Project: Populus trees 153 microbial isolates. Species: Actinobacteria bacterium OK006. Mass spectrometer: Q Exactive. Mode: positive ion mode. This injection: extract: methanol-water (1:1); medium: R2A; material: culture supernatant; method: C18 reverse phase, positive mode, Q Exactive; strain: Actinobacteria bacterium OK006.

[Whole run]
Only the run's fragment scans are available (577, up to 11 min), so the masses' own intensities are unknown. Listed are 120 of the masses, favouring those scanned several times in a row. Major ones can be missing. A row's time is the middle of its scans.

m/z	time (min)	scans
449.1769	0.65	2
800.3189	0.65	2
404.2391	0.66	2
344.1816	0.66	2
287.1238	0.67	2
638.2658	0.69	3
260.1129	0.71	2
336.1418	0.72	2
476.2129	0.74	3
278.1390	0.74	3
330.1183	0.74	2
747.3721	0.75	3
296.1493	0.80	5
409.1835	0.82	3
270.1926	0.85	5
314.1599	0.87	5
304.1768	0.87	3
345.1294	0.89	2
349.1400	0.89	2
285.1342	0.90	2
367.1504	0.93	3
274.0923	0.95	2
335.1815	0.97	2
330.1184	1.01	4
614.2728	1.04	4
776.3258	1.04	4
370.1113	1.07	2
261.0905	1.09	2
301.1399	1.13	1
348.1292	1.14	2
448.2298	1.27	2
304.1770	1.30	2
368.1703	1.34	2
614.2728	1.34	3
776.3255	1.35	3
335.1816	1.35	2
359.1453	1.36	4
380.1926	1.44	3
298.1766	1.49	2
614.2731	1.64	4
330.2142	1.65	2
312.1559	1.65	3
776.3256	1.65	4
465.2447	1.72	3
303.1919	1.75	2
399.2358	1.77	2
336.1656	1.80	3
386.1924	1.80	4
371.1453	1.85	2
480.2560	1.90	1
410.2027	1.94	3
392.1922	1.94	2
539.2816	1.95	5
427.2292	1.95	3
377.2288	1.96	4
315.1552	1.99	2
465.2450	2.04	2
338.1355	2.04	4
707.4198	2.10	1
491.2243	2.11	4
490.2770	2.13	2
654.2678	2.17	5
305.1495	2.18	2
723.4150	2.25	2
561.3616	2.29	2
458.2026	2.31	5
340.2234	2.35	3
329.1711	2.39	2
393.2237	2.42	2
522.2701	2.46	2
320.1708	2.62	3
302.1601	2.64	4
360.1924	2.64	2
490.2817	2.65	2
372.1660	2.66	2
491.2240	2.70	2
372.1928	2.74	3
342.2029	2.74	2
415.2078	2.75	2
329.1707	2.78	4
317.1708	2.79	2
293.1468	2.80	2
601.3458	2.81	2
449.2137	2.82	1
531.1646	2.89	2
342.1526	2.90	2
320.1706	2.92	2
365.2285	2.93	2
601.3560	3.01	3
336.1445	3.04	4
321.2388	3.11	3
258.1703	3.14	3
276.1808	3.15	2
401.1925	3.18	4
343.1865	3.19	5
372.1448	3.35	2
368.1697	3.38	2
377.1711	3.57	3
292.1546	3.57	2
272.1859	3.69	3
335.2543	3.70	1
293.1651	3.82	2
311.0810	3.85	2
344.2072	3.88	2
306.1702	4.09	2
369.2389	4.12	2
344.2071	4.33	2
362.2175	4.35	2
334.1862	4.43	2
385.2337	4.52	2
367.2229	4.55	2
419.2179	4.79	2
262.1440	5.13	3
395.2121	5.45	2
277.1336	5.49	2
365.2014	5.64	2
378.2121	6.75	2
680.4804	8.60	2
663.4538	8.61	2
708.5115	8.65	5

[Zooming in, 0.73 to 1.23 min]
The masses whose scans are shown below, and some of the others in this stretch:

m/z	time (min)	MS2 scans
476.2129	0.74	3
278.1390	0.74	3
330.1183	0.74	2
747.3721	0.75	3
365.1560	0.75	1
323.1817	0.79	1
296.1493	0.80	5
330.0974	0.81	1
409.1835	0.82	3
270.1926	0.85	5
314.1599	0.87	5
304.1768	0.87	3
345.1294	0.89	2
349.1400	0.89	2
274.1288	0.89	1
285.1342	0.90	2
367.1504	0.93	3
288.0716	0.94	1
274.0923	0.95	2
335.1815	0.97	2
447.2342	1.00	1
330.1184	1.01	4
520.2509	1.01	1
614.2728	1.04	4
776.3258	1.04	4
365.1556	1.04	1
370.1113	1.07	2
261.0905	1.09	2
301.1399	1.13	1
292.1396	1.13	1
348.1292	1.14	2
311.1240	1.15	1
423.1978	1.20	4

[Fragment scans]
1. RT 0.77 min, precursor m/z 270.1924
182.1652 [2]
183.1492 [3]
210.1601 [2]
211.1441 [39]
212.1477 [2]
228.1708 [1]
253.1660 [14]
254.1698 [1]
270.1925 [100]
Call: C12H24N5O2+; most likely C12H23N5O2 as [M+H]+. No structure assigned. (p = 0.99). Class: Carboxylic acids and derivatives.
Possible structures for C12H23N5O2 [M+H]+ (probability): 43% cyclo(L-Leu-Arg), CC(C)CC1NC(=O)C(CCCNC(=N)N)NC1=O; 4% CCC(C)C1NC(=O)C(CCCNC(=N)N)NC1=O (in silico); 53% other
Fragment ions: 183.1492 C10H19N2O+ (loss of C2H5N3O); 210.1601 C11H20N3O+ (loss of CH4N2O); 211.1441 C11H19N2O2+ (loss of CH5N3); 253.1660 C12H21N4O2+ (loss of NH3); 270.1925 C12H24N5O2+ (precursor)

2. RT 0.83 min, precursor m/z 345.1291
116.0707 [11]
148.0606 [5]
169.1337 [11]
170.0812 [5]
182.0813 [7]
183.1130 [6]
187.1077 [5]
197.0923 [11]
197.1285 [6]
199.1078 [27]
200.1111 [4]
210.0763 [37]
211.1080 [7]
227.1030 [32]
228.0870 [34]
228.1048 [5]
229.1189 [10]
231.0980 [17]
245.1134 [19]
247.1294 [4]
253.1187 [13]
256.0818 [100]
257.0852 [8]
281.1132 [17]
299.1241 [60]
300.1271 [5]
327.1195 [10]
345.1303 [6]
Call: C14H21N2O8+; most likely C14H20N2O8 as [M+H]+. No structure assigned. (p = 0.94). Class: Carboxylic acids and derivatives.
Fragment ions: 116.0707 C5H10NO2+; 148.0606 C5H10NO4+ (loss of C9H11NO4); 169.1337 C9H17N2O+ (loss of C5H4O7); 170.0812 C8H12NO3+ (loss of C6H9NO5); 182.0813 C9H12NO3+ (loss of C5H9NO5); 183.1130 C9H15N2O2+ (loss of C5H6O6); 187.1077 C8H15N2O3+ (loss of C6H6O5); 197.0923 C9H13N2O3+ (loss of C5H8O5); 197.1285 C10H17N2O2+ (loss of C4H4O6); 199.1078 C9H15N2O3+ (loss of C5H6O5); 210.0763 C10H12NO4+ (loss of C4H9NO4); 211.1080 C10H15N2O3+ (loss of C4H6O5); 227.1030 C10H15N2O4+ (loss of C4H6O4); 228.0870 C10H14NO5+ (loss of C4H7NO3); 229.1189 C10H17N2O4+ (loss of C4H4O4); 231.0980 C9H15N2O5+ (loss of C5H6O3); 245.1134 C10H17N2O5+ (loss of C4H4O3); 247.1294 C10H19N2O5+ (loss of C4H2O3); 253.1187 C12H17N2O4+ (loss of C2H4O4); 256.0818 C11H14NO6+ (loss of C3H7NO2); 281.1132 C13H17N2O5+ (loss of CH2O2 + H2O); 299.1241 C13H19N2O6+ (loss of CH2O2); 327.1195 C14H19N2O7+ (loss of H2O); 345.1303 C14H21N2O8+ (precursor)

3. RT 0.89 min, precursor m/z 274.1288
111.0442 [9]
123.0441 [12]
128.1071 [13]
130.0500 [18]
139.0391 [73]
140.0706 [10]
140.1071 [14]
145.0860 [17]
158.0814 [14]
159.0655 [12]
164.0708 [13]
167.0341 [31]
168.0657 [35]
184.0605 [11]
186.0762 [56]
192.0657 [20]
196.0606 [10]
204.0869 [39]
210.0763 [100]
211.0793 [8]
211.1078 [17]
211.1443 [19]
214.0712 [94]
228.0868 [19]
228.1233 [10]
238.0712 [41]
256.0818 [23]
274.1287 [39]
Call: C12H20NO6+; most likely C12H19NO6 as [M+H]+. No structure assigned. (p = 0.91).
Fragment ions: 111.0442 C6H7O2+ (loss of C6H13NO4); 123.0441 C7H7O2+ (loss of C5H13NO4); 128.1071 C7H14NO+ (loss of C5H6O5); 130.0500 C5H8NO3+ (loss of C7H12O3); 139.0391 C7H7O3+ (loss of C5H13NO3); 140.0706 C7H10NO2+ (loss of C5H10O4); 140.1071 C8H14NO+ (loss of C4H6O5); 145.0860 C7H13O3+ (loss of C5H7NO3); 158.0814 C7H12NO3+ (loss of C5H8O3); 159.0655 C7H11O4+ (loss of C5H9NO2); 164.0708 C9H10NO2+; 168.0657 C8H10NO3+ (loss of C4H10O3); 184.0605 C8H10NO4+ (loss of C4H10O2); 186.0762 C8H12NO4+ (loss of C4H8O2); 192.0657 C10H10NO3+; 196.0606 C9H10NO4+; 204.0869 C8H14NO5+ (loss of C4H6O); 210.0763 C10H12NO4+; 214.0712 C9H12NO5+ (loss of C3H8O); 228.0868 C10H14NO5+ (loss of C2H6O); 228.1233 C11H18NO4+ (loss of CH2O2); 274.1287 C12H20NO6+ (precursor)

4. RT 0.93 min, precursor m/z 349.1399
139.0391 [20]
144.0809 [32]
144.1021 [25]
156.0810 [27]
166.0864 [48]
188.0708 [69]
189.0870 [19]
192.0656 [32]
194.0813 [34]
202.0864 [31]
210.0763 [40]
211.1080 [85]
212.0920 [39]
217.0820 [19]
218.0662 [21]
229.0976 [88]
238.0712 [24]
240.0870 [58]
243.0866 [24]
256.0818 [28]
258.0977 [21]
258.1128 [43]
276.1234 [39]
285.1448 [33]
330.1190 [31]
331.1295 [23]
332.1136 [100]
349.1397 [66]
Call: The ion is C17H21N2O6+. (p = 1.00).
Fragment ions: 139.0391 C7H7O3+; 144.0809 C10H10N+; 144.1021 C7H14NO2+; 156.0810 C11H10N+ (loss of C6H11NO6); 166.0864 C9H12NO2+ (loss of C8H9NO4); 188.0708 C11H10NO2+ (loss of C6H11NO4); 189.0870 C7H13N2O4+ (loss of C10H8O2); 192.0656 C10H10NO3+ (loss of C7H11NO3); 194.0813 C10H12NO3+ (loss of C7H9NO3); 202.0864 C12H12NO2+ (loss of C5H9NO4); 210.0763 C10H12NO4+ (loss of C7H9NO2); 211.1080 C10H15N2O3+ (loss of C7H6O3); 212.0920 C10H14NO4+ (loss of C7H7NO2); 217.0820 C8H13N2O5+ (loss of C9H8O); 218.0662 C8H12NO6+ (loss of C9H9N); 229.0976 C13H13N2O2+ (loss of C4H8O4); 238.0712 C11H12NO5+ (loss of C6H9NO); 240.0870 C11H14NO5+ (loss of C6H7NO); 243.0866 C11H15O6+ (loss of C6H6N2); 256.0818 C11H14NO6+ (loss of C6H7N); 258.0977 C11H16NO6+ (loss of C6H5N); 258.1128 C15H16NO3+ (loss of C2H5NO3); 276.1234 C15H18NO4+ (loss of C2H3NO2); 331.1295 C17H19N2O5+ (loss of H2O); 332.1136 C17H18NO6+ (loss of NH3); 349.1397 C17H21N2O6+ (precursor)

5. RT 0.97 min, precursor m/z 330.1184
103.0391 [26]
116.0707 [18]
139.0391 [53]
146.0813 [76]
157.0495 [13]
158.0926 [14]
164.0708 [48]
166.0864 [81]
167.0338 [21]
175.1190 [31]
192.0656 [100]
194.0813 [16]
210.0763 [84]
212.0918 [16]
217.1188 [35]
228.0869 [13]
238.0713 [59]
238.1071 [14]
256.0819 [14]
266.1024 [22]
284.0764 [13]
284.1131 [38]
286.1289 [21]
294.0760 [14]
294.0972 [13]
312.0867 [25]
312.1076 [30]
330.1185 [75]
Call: The ion is C14H20NO8+. (p = 0.99).
Fragment ions: 103.0391 C4H7O3+; 116.0707 C5H10NO2+; 139.0391 C7H7O3+ (loss of C7H13NO5); 146.0813 C6H12NO3+ (loss of C8H8O5); 157.0495 C7H9O4+ (loss of C7H11NO4); 164.0708 C9H10NO2+ (loss of C5H10O6); 166.0864 C9H12NO2+ (loss of C5H8O6); 167.0338 C8H7O4+ (loss of C6H13NO4); 192.0656 C10H10NO3+ (loss of C4H10O5); 194.0813 C10H12NO3+ (loss of C4H8O5); 210.0763 C10H12NO4+ (loss of C4H8O4); 212.0918 C10H14NO4+ (loss of C4H6O4); 228.0869 C10H14NO5+ (loss of C4H6O3); 238.0713 C11H12NO5+ (loss of C3H8O3); 238.1071 C12H16NO4+ (loss of C2H4O4); 256.0819 C11H14NO6+ (loss of C3H6O2); 266.1024 C13H16NO5+ (loss of CH2O2 + H2O); 284.0764 C12H14NO7+ (loss of C2H6O); 284.1131 C13H18NO6+ (loss of CH2O2); 286.1289 C13H20NO6+ (loss of CO2); 294.0972 C14H16NO6+ (loss of 2 H2O); 312.1076 C14H18NO7+ (loss of H2O); 330.1185 C14H20NO8+ (precursor)

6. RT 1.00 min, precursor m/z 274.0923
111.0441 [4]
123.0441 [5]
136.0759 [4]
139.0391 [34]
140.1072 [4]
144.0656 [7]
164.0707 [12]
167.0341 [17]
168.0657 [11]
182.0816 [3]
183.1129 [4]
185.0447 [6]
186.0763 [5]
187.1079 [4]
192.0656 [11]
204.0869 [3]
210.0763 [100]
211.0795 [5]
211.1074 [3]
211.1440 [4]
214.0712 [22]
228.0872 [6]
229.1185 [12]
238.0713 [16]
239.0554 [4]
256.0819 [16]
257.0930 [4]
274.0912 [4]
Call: C11H16NO7+; most likely C11H15NO7 as [M+H]+. No structure assigned. (p = 0.85). Class: Carboxylic acids and derivatives.
Fragment ions: 123.0441 C7H7O2+ (loss of C4H9NO5); 139.0391 C7H7O3+ (loss of C4H9NO4); 144.0656 C6H10NO3+ (loss of C5H6O4); 164.0707 C9H10NO2+ (loss of C2H6O5); 167.0341 C8H7O4+ (loss of C3H9NO3); 168.0657 C8H10NO3+ (loss of C3H6O4); 185.0447 C8H9O5+ (loss of C3H7NO2); 186.0763 C8H12NO4+ (loss of C3H4O3); 192.0656 C10H10NO3+; 210.0763 C10H12NO4+ (loss of CH2O2 + H2O); 214.0712 C9H12NO5+ (loss of C2H4O2); 228.0872 C10H14NO5+ (loss of CH2O2); 238.0713 C11H12NO5+ (loss of 2 H2O); 256.0819 C11H14NO6+ (loss of H2O); 274.0912 C11H16NO7+ (precursor)

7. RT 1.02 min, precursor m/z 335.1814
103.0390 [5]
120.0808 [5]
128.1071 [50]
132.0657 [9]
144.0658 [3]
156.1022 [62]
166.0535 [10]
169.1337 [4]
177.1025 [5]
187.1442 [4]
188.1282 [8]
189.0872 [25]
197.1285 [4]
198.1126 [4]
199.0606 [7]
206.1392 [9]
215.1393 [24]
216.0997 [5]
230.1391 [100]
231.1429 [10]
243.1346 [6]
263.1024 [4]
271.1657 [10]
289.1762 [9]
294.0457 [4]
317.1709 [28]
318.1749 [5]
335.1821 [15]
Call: C14H27N2O7+; most likely C14H26N2O7 as [M+H]+. No structure assigned. (p = 0.92).
Fragment ions: 103.0390 C4H7O3+; 120.0808 C8H10N+; 128.1071 C7H14NO+; 132.0657 C5H10NO3+; 156.1022 C8H14NO2+ (loss of C6H13NO5); 169.1337 C9H17N2O+ (loss of C5H10O6); 177.1025 C10H13N2O+; 187.1442 C9H19N2O2+ (loss of C5H8O5); 188.1282 C9H18NO3+ (loss of C5H9NO4); 189.0872 C7H13N2O4+ (loss of C7H14O3); 198.1126 C10H16NO3+ (loss of C4H11NO4); 206.1392 C9H20NO4+ (loss of C5H7NO3); 215.1393 C10H19N2O3+ (loss of C4H8O4); 230.1391 C11H20NO4+ (loss of C3H7NO3); 243.1346 C11H19N2O4+ (loss of C3H8O3); 271.1657 C13H23N2O4+ (loss of CH2O2 + H2O); 289.1762 C13H25N2O5+ (loss of CH2O2); 317.1709 C14H25N2O6+ (loss of H2O); 335.1821 C14H27N2O7+ (precursor)

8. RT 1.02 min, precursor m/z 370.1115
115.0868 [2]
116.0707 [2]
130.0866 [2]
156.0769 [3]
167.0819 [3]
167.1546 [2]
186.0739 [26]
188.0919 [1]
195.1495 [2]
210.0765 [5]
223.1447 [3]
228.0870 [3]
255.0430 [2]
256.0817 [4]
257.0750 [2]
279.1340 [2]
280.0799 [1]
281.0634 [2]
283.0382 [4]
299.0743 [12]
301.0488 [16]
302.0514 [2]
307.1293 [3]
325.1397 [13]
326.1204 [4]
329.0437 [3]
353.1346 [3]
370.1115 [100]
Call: C14H21NNaO9+; most likely C14H21NO9 as [M+Na]+. No structure assigned. Another ion of the same compound would help confirm this. (p = 0.92).
Fragment ions: 116.0707 C5H10NO2+; 130.0866 C6H12NO2+; 186.0739 C6H13NNaO4+ (loss of C8H8O5); 188.0919 C8H14NO4+ (loss of C6H7NaO5); 210.0765 C10H12NO4+ (loss of C4H9NaO5); 228.0870 C10H14NO5+ (loss of C4H7NaO4); 256.0817 C11H14NO6+ (loss of C3H7NaO3); 280.0799 C11H15NNaO6+ (loss of C3H6O3); 281.0634 C11H14NaO7+ (loss of C3H7NO2); 299.0743 C11H16NaO8+ (loss of C3H5NO); 326.1204 C13H21NNaO7+ (loss of CO2); 370.1115 C14H21NNaO9+ (precursor)

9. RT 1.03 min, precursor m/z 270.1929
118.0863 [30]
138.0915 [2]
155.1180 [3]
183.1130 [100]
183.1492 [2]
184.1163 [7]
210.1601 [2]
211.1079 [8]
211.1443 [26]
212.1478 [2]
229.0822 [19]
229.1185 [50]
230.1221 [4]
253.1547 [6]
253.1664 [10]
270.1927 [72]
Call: C12H24N5O2+; most likely C12H23N5O2 as [M+H]+. No structure assigned. (p = 0.95). Class: Carboxylic acids and derivatives.
Possible structures for C12H23N5O2 [M+H]+ (probability): 50% cyclo(L-Leu-Arg), CC(C)CC1NC(=O)C(CCCNC(=N)N)NC1=O; 6% CCC(C)C1NC(=O)C(CCCNC(=N)N)NC1=O (in silico); 44% other
Fragment ions: 118.0863 C5H12NO2+ (loss of C7H12N4); 183.1130 C9H15N2O2+ (loss of C3H9N3); 211.1443 C11H19N2O2+ (loss of CH5N3); 253.1664 C12H21N4O2+ (loss of NH3); 270.1927 C12H24N5O2+ (precursor)

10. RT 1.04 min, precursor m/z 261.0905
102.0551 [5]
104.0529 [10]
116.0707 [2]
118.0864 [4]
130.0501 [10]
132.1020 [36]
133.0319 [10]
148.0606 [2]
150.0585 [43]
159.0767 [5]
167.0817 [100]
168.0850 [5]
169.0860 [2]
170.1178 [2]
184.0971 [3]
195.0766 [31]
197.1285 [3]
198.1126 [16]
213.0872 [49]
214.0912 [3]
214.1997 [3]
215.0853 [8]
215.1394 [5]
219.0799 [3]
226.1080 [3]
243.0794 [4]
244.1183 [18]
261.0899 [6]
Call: C10H17N2O4S+; most likely C10H16N2O4S as [M+H]+. No structure assigned. (p = 0.98). Class: Carboxylic acids and derivatives.
Fragment ions: 102.0551 C4H8NO2+ (loss of C6H9NO2S); 104.0529 C4H10NS+ (loss of C6H7NO4); 118.0864 C5H12NO2+ (loss of C5H5NO2S); 130.0501 C5H8NO3+ (loss of C5H9NOS); 132.1020 C6H14NO2+ (loss of C4H3NO2S); 133.0319 C5H9O2S+ (loss of C5H8N2O2); 150.0585 C5H12NO2S+ (loss of C5H5NO2); 159.0767 C6H11N2O3+ (loss of C4H6OS); 167.0817 C8H11N2O2+ (loss of C2H6O2S); 195.0766 C9H11N2O3+; 198.1126 C10H16NO3+ (loss of HNOS); 213.0872 C9H13N2O4+ (loss of CH4S); 215.0853 C9H15N2O2S+ (loss of CH2O2); 243.0794 C10H15N2O3S+ (loss of H2O); 261.0899 C10H17N2O4S+ (precursor)

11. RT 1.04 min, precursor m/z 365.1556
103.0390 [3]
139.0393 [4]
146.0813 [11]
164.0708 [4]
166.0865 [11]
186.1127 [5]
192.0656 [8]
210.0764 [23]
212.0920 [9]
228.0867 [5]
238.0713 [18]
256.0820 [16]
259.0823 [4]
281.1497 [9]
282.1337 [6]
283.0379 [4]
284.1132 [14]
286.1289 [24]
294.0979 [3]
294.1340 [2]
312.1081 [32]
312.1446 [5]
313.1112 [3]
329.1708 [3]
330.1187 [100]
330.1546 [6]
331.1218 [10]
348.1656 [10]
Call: Comes out with scan 8, and the two masses fit one molecule, C14H21NO9, as [M+Na]+ there and [M+NH4]+ here. That would make the ion C14H25N2O9+.
Fragment ions: 146.0813 C6H12NO3+; 166.0865 C9H12NO2+ (loss of C5H13NO7); 186.1127 C9H16NO3+ (loss of C5H9NO6); 192.0656 C10H10NO3+; 212.0920 C10H14NO4+ (loss of C4H11NO5); 228.0867 C10H14NO5+ (loss of C4H11NO4); 238.0713 C11H12NO5+; 256.0820 C11H14NO6+; 284.1132 C13H18NO6+; 286.1289 C13H20NO6+ (loss of CH5NO3); 312.1081 C14H18NO7+ (loss of 2 H2O + NH3); 330.1187 C14H20NO8+ (loss of H2O + NH3)

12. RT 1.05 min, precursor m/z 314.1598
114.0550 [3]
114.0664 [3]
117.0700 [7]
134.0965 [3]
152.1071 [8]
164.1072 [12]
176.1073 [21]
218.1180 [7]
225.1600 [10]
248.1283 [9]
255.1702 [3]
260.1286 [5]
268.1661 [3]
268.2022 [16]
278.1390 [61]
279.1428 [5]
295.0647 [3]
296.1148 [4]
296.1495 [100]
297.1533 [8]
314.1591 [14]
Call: C15H24NO6+; most likely C15H23NO6 as [M+H]+. No structure assigned. (p = 0.98).
Fragment ions: 117.0700 C9H9+ (loss of C6H15NO6); 152.1071 C9H14NO+ (loss of C6H10O5); 164.1072 C10H14NO+ (loss of C5H10O5); 176.1073 C11H14NO+ (loss of C4H10O5); 218.1180 C13H16NO2+; 248.1283 C14H18NO3+; 260.1286 C15H18NO3+ (loss of 3 H2O); 278.1390 C15H20NO4+ (loss of 2 H2O); 296.1495 C15H22NO5+ (loss of H2O); 314.1591 C15H24NO6+ (precursor)

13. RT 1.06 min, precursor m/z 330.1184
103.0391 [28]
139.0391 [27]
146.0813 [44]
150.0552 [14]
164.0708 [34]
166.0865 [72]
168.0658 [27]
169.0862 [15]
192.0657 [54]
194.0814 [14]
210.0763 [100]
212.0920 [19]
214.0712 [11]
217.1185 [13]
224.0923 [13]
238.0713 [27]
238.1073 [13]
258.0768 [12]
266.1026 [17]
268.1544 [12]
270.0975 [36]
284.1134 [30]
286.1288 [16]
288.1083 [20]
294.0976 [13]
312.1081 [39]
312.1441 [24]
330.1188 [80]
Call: The ion is C14H20NO8+. (p = 1.00).
Fragment ions: 103.0391 C4H7O3+; 139.0391 C7H7O3+ (loss of C7H13NO5); 146.0813 C6H12NO3+ (loss of C8H8O5); 150.0552 C8H8NO2+ (loss of C6H12O6); 164.0708 C9H10NO2+ (loss of C5H10O6); 166.0865 C9H12NO2+ (loss of C5H8O6); 168.0658 C8H10NO3+ (loss of C6H10O5); 169.0862 C9H13O3+ (loss of C5H7NO5); 192.0657 C10H10NO3+ (loss of C4H10O5); 194.0814 C10H12NO3+ (loss of C4H8O5); 210.0763 C10H12NO4+ (loss of C4H8O4); 212.0920 C10H14NO4+ (loss of C4H6O4); 214.0712 C9H12NO5+ (loss of C5H8O3); 224.0923 C11H14NO4+ (loss of C3H6O4); 238.0713 C11H12NO5+ (loss of C3H8O3); 238.1073 C12H16NO4+ (loss of C2H4O4); 258.0768 C14H12NO4+; 266.1026 C13H16NO5+ (loss of CH2O2 + H2O); 270.0975 C12H16NO6+ (loss of C2H4O2); 284.1134 C13H18NO6+ (loss of CH2O2); 286.1288 C13H20NO6+ (loss of CO2); 288.1083 C12H18NO7+ (loss of C2H2O); 294.0976 C14H16NO6+ (loss of 2 H2O); 312.1081 C14H18NO7+ (loss of H2O); 330.1188 C14H20NO8+ (precursor)

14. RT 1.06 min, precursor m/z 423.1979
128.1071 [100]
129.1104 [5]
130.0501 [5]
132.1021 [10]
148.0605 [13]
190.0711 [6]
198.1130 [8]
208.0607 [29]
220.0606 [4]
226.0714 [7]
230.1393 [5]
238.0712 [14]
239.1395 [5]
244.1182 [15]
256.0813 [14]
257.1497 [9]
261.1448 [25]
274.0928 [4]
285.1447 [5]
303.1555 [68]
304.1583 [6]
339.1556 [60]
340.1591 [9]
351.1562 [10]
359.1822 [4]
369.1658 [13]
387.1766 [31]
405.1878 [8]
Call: C17H31N2O10+; most likely C17H30N2O10 as [M+H]+. No structure assigned. (p = 0.98).
Fragment ions: 128.1071 C7H14NO+; 130.0501 C5H8NO3+; 132.1021 C6H14NO2+; 148.0605 C5H10NO4+; 190.0711 C7H12NO5+; 198.1130 C10H16NO3+; 208.0607 C10H10NO4+; 220.0606 C11H10NO4+; 226.0714 C10H12NO5+; 230.1393 C11H20NO4+ (loss of C6H11NO6); 239.1395 C12H19N2O3+ (loss of C5H12O7); 244.1182 C11H18NO5+ (loss of C6H13NO5); 257.1497 C12H21N2O4+ (loss of C5H10O6); 261.1448 C11H21N2O5+ (loss of C6H10O5); 274.0928 C11H16NO7+ (loss of C6H15NO3); 285.1447 C13H21N2O5+ (loss of C4H10O5); 303.1555 C13H23N2O6+ (loss of C4H8O4); 339.1556 C16H23N2O6+; 351.1562 C17H23N2O6+; 369.1658 C17H25N2O7+ (loss of 3 H2O); 387.1766 C17H27N2O8+ (loss of 2 H2O); 405.1878 C17H29N2O9+ (loss of H2O)

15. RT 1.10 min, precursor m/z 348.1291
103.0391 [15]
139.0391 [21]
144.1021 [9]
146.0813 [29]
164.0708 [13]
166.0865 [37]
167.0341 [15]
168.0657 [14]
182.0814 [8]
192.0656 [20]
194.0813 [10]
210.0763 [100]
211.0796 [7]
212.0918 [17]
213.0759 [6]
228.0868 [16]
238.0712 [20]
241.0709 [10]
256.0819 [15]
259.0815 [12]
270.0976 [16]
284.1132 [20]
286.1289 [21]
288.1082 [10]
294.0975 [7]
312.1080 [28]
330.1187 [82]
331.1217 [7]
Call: Elutes with scan 8, and the two masses fit one molecule, C14H21NO9, as [M+Na]+ there and [M+H]+ here. The ion is then C14H22NO9+.
Fragment ions: 103.0391 C4H7O3+; 139.0391 C7H7O3+; 144.1021 C7H14NO2+; 146.0813 C6H12NO3+; 164.0708 C9H10NO2+ (loss of C5H12O7); 166.0865 C9H12NO2+ (loss of C5H10O7); 167.0341 C8H7O4+ (loss of C6H15NO5); 168.0657 C8H10NO3+ (loss of C6H12O6); 182.0814 C9H12NO3+ (loss of C5H10O6); 194.0813 C10H12NO3+ (loss of C4H10O6); 210.0763 C10H12NO4+ (loss of C4H10O5); 212.0918 C10H14NO4+ (loss of C4H8O5); 213.0759 C10H13O5+ (loss of C4H9NO4); 228.0868 C10H14NO5+ (loss of C4H8O4); 238.0712 C11H12NO5+; 241.0709 C11H13O6+ (loss of C3H9NO3); 256.0819 C11H14NO6+ (loss of C3H8O3); 259.0815 C11H15O7+ (loss of C3H7NO2); 270.0976 C12H16NO6+ (loss of C2H6O3); 284.1132 C13H18NO6+ (loss of CH2O2 + H2O); 286.1289 C13H20NO6+ (loss of CH2O3); 288.1082 C12H18NO7+ (loss of C2H4O2); 294.0975 C14H16NO6+ (loss of 3 H2O); 312.1080 C14H18NO7+ (loss of 2 H2O); 330.1187 C14H20NO8+ (loss of H2O)

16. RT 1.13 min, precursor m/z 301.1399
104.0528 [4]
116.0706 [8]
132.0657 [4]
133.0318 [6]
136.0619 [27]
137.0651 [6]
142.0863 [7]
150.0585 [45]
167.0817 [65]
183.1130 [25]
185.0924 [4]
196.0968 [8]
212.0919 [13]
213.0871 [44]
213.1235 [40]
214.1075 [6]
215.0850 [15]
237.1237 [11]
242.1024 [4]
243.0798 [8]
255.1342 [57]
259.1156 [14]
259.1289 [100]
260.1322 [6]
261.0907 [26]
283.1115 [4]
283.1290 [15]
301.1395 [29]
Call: The ion is C13H21N2O6+. (p = 0.96). Class: Carboxylic acids and derivatives.
Fragment ions: 116.0706 C5H10NO2+ (loss of C8H11NO4); 132.0657 C5H10NO3+ (loss of C8H11NO3); 142.0863 C7H12NO2+ (loss of C6H9NO4); 167.0817 C8H11N2O2+ (loss of C5H10O4); 183.1130 C9H15N2O2+ (loss of C4H6O4); 185.0924 C8H13N2O3+ (loss of C5H8O3); 196.0968 C10H14NO3+ (loss of C3H7NO3); 212.0919 C10H14NO4+ (loss of C3H7NO2); 213.0871 C9H13N2O4+ (loss of C4H8O2); 213.1235 C10H17N2O3+ (loss of C3H4O3); 214.1075 C10H16NO4+ (loss of C3H5NO2); 237.1237 C12H17N2O3+ (loss of CH2O2 + H2O); 242.1024 C11H16NO5+ (loss of C2H5NO); 255.1342 C12H19N2O4+ (loss of CH2O2); 259.1289 C11H19N2O5+ (loss of C2H2O); 283.1290 C13H19N2O5+ (loss of H2O); 301.1395 C13H21N2O6+ (precursor)

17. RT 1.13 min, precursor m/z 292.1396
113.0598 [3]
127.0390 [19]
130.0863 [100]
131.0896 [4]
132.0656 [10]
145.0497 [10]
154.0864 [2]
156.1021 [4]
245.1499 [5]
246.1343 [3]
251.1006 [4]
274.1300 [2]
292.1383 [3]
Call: C12H22NO7+; most likely C12H21NO7 as [M+H]+. No structure assigned. (p = 0.86).
Fragment ions: 127.0390 C6H7O3+ (loss of C6H15NO4); 130.0863 C6H12NO2+ (loss of C6H10O5); 132.0656 C5H10NO3+ (loss of C7H12O4); 145.0497 C6H9O4+ (loss of C6H13NO3); 292.1383 C12H22NO7+ (precursor)

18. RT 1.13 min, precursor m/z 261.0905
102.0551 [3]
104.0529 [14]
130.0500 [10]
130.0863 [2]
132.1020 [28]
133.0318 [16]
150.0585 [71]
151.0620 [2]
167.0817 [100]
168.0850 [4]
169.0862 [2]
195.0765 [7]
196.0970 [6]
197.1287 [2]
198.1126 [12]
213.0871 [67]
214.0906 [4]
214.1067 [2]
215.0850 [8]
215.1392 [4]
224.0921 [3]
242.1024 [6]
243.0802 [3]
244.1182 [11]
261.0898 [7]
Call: The ion is C10H17N2O4S+. (p = 1.00). Class: Carboxylic acids and derivatives.
Fragment ions: 104.0529 C4H10NS+ (loss of C6H7NO4); 130.0500 C5H8NO3+ (loss of C5H9NOS); 132.1020 C6H14NO2+ (loss of C4H3NO2S); 133.0318 C5H9O2S+ (loss of C5H8N2O2); 150.0585 C5H12NO2S+ (loss of C5H5NO2); 167.0817 C8H11N2O2+ (loss of C2H6O2S); 195.0765 C9H11N2O3+; 196.0970 C10H14NO3+ (loss of H3NOS); 198.1126 C10H16NO3+ (loss of HNOS); 213.0871 C9H13N2O4+ (loss of CH4S); 215.0850 C9H15N2O2S+ (loss of CH2O2); 261.0898 C10H17N2O4S+ (precursor)

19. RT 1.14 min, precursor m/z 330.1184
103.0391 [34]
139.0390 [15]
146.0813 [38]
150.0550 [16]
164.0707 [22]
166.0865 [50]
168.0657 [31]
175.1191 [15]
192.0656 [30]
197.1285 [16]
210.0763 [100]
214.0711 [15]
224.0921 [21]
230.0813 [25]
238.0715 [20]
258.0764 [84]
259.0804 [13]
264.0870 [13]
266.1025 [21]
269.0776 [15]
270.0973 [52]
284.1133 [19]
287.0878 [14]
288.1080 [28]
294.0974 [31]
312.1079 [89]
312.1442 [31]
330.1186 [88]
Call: The ion is C14H20NO8+. (p = 1.00).
Fragment ions: 103.0391 C4H7O3+; 139.0390 C7H7O3+ (loss of C7H13NO5); 146.0813 C6H12NO3+ (loss of C8H8O5); 150.0550 C8H8NO2+ (loss of C6H12O6); 164.0707 C9H10NO2+ (loss of C5H10O6); 166.0865 C9H12NO2+ (loss of C5H8O6); 168.0657 C8H10NO3+ (loss of C6H10O5); 192.0656 C10H10NO3+ (loss of C4H10O5); 210.0763 C10H12NO4+ (loss of C4H8O4); 214.0711 C9H12NO5+ (loss of C5H8O3); 224.0921 C11H14NO4+ (loss of C3H6O4); 230.0813 C13H12NO3+; 238.0715 C11H12NO5+ (loss of C3H8O3); 258.0764 C14H12NO4+; 264.0870 C13H14NO5+; 266.1025 C13H16NO5+ (loss of CH2O2 + H2O); 270.0973 C12H16NO6+ (loss of C2H4O2); 284.1133 C13H18NO6+ (loss of CH2O2); 288.1080 C12H18NO7+ (loss of C2H2O); 294.0974 C14H16NO6+ (loss of 2 H2O); 312.1079 C14H18NO7+ (loss of H2O); 330.1186 C14H20NO8+ (precursor)

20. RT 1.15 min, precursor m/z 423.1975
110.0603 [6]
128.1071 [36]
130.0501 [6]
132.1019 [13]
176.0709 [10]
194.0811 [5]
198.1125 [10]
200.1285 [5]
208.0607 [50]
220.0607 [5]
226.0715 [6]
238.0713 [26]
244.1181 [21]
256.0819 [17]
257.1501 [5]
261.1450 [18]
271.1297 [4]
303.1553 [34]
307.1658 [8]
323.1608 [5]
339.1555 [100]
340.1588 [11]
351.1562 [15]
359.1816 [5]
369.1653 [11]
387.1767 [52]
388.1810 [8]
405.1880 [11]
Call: C17H31N2O10+; most likely C17H30N2O10 as [M+H]+. No structure assigned. (p = 0.97). Class: Carboxylic acids and derivatives.
Fragment ions: 110.0603 C6H8NO+; 128.1071 C7H14NO+; 130.0501 C5H8NO3+; 132.1019 C6H14NO2+; 176.0709 C10H10NO2+; 194.0811 C10H12NO3+; 198.1125 C10H16NO3+; 200.1285 C10H18NO3+; 208.0607 C10H10NO4+; 220.0607 C11H10NO4+; 226.0715 C10H12NO5+; 244.1181 C11H18NO5+ (loss of C6H13NO5); 257.1501 C12H21N2O4+ (loss of C5H10O6); 261.1450 C11H21N2O5+ (loss of C6H10O5); 271.1297 C12H19N2O5+ (loss of C5H12O5); 303.1553 C13H23N2O6+ (loss of C4H8O4); 307.1658 C16H23N2O4+; 323.1608 C16H23N2O5+; 339.1555 C16H23N2O6+; 351.1562 C17H23N2O6+; 359.1816 C16H27N2O7+ (loss of CH2O2 + H2O); 369.1653 C17H25N2O7+ (loss of 3 H2O); 387.1767 C17H27N2O8+ (loss of 2 H2O); 405.1880 C17H29N2O9+ (loss of H2O)

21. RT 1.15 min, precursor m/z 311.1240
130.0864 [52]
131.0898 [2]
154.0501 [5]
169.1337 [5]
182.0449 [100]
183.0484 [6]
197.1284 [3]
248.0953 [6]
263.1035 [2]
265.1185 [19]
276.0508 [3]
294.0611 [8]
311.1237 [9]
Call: C14H19N2O6+; most likely C14H18N2O6 as [M+H]+. No structure assigned. (p = 0.86).
Fragment ions: 130.0864 C6H12NO2+ (loss of C8H7NO4); 154.0501 C7H8NO3+ (loss of C7H11NO3); 182.0449 C8H8NO4+ (loss of C6H11NO2); 265.1185 C13H17N2O4+ (loss of CH2O2); 311.1237 C14H19N2O6+ (precursor)

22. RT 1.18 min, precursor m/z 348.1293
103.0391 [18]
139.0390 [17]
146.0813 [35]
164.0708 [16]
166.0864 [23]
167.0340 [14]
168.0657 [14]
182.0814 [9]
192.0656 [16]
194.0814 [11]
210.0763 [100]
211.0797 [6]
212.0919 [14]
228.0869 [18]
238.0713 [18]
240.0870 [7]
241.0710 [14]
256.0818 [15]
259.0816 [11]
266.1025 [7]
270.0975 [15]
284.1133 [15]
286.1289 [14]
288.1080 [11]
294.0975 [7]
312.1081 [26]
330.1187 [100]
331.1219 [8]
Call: Elutes with scan 8, and together they fit one molecule, C14H21NO9, as [M+Na]+ there and [M+H]+ here. So this ion is probably C14H22NO9+.
Fragment ions: 103.0391 C4H7O3+; 139.0390 C7H7O3+; 146.0813 C6H12NO3+; 164.0708 C9H10NO2+ (loss of C5H12O7); 166.0864 C9H12NO2+ (loss of C5H10O7); 167.0340 C8H7O4+ (loss of C6H15NO5); 168.0657 C8H10NO3+ (loss of C6H12O6); 182.0814 C9H12NO3+ (loss of C5H10O6); 194.0814 C10H12NO3+ (loss of C4H10O6); 210.0763 C10H12NO4+ (loss of C4H10O5); 212.0919 C10H14NO4+ (loss of C4H8O5); 228.0869 C10H14NO5+ (loss of C4H8O4); 238.0713 C11H12NO5+; 240.0870 C11H14NO5+ (loss of C3H8O4); 241.0710 C11H13O6+ (loss of C3H9NO3); 256.0818 C11H14NO6+ (loss of C3H8O3); 259.0816 C11H15O7+ (loss of C3H7NO2); 266.1025 C13H16NO5+; 270.0975 C12H16NO6+ (loss of C2H6O3); 284.1133 C13H18NO6+ (loss of CH2O2 + H2O); 286.1289 C13H20NO6+ (loss of CH2O3); 288.1080 C12H18NO7+ (loss of C2H4O2); 294.0975 C14H16NO6+ (loss of 3 H2O); 312.1081 C14H18NO7+ (loss of 2 H2O); 330.1187 C14H20NO8+ (loss of H2O)

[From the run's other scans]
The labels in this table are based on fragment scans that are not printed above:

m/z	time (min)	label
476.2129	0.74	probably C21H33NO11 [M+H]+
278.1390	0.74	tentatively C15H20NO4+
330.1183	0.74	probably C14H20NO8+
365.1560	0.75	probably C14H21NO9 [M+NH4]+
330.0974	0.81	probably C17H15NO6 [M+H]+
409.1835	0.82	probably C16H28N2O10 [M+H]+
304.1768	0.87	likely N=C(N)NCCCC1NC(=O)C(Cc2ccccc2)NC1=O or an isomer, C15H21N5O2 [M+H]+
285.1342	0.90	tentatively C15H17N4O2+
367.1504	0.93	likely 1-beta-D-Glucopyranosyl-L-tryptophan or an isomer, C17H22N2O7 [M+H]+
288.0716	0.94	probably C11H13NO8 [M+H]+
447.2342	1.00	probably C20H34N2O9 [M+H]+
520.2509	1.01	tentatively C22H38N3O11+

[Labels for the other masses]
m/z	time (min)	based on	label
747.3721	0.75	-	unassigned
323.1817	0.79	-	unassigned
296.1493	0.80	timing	probably [M+H-H2O]+ of the molecule that gives 314.1599 (C15H23NO6)
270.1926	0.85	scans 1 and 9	probably C12H23N5O2 [M+H]+
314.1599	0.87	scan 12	probably C15H23NO6 [M+H]+
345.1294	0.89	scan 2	probably C14H20N2O8 [M+H]+
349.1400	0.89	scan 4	C17H21N2O6+
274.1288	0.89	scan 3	probably C12H19NO6 [M+H]+
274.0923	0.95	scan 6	probably C11H15NO7 [M+H]+
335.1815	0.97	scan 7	probably C14H26N2O7 [M+H]+
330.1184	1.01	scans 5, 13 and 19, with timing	probably [M+H-H2O]+ of the molecule that gives 365.1556 (C14H21NO9)
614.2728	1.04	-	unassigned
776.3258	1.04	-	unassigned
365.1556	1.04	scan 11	probably C14H21NO9 [M+NH4]+
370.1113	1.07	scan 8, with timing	probably [M+Na]+ of the molecule that gives 365.1556 (C14H21NO9)
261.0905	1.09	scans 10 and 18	probably C10H16N2O4S [M+H]+
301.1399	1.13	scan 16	C13H21N2O6+
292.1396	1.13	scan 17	probably C12H21NO7 [M+H]+
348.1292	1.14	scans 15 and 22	C14H22NO9+
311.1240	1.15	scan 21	probably C14H18N2O6 [M+H]+
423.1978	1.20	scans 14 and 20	probably C17H30N2O10 [M+H]+

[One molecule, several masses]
- At 0.87 min, 2 masses probably come from one molecule, C15H23NO6: 314.1599 [M+H]+ and 296.1493 [M+H-H2O]+.
- At 1.04 min, 3 masses probably come from one molecule, C14H21NO9: 365.1556 [M+NH4]+, 370.1113 [M+Na]+ and 330.1184 [M+H-H2O]+.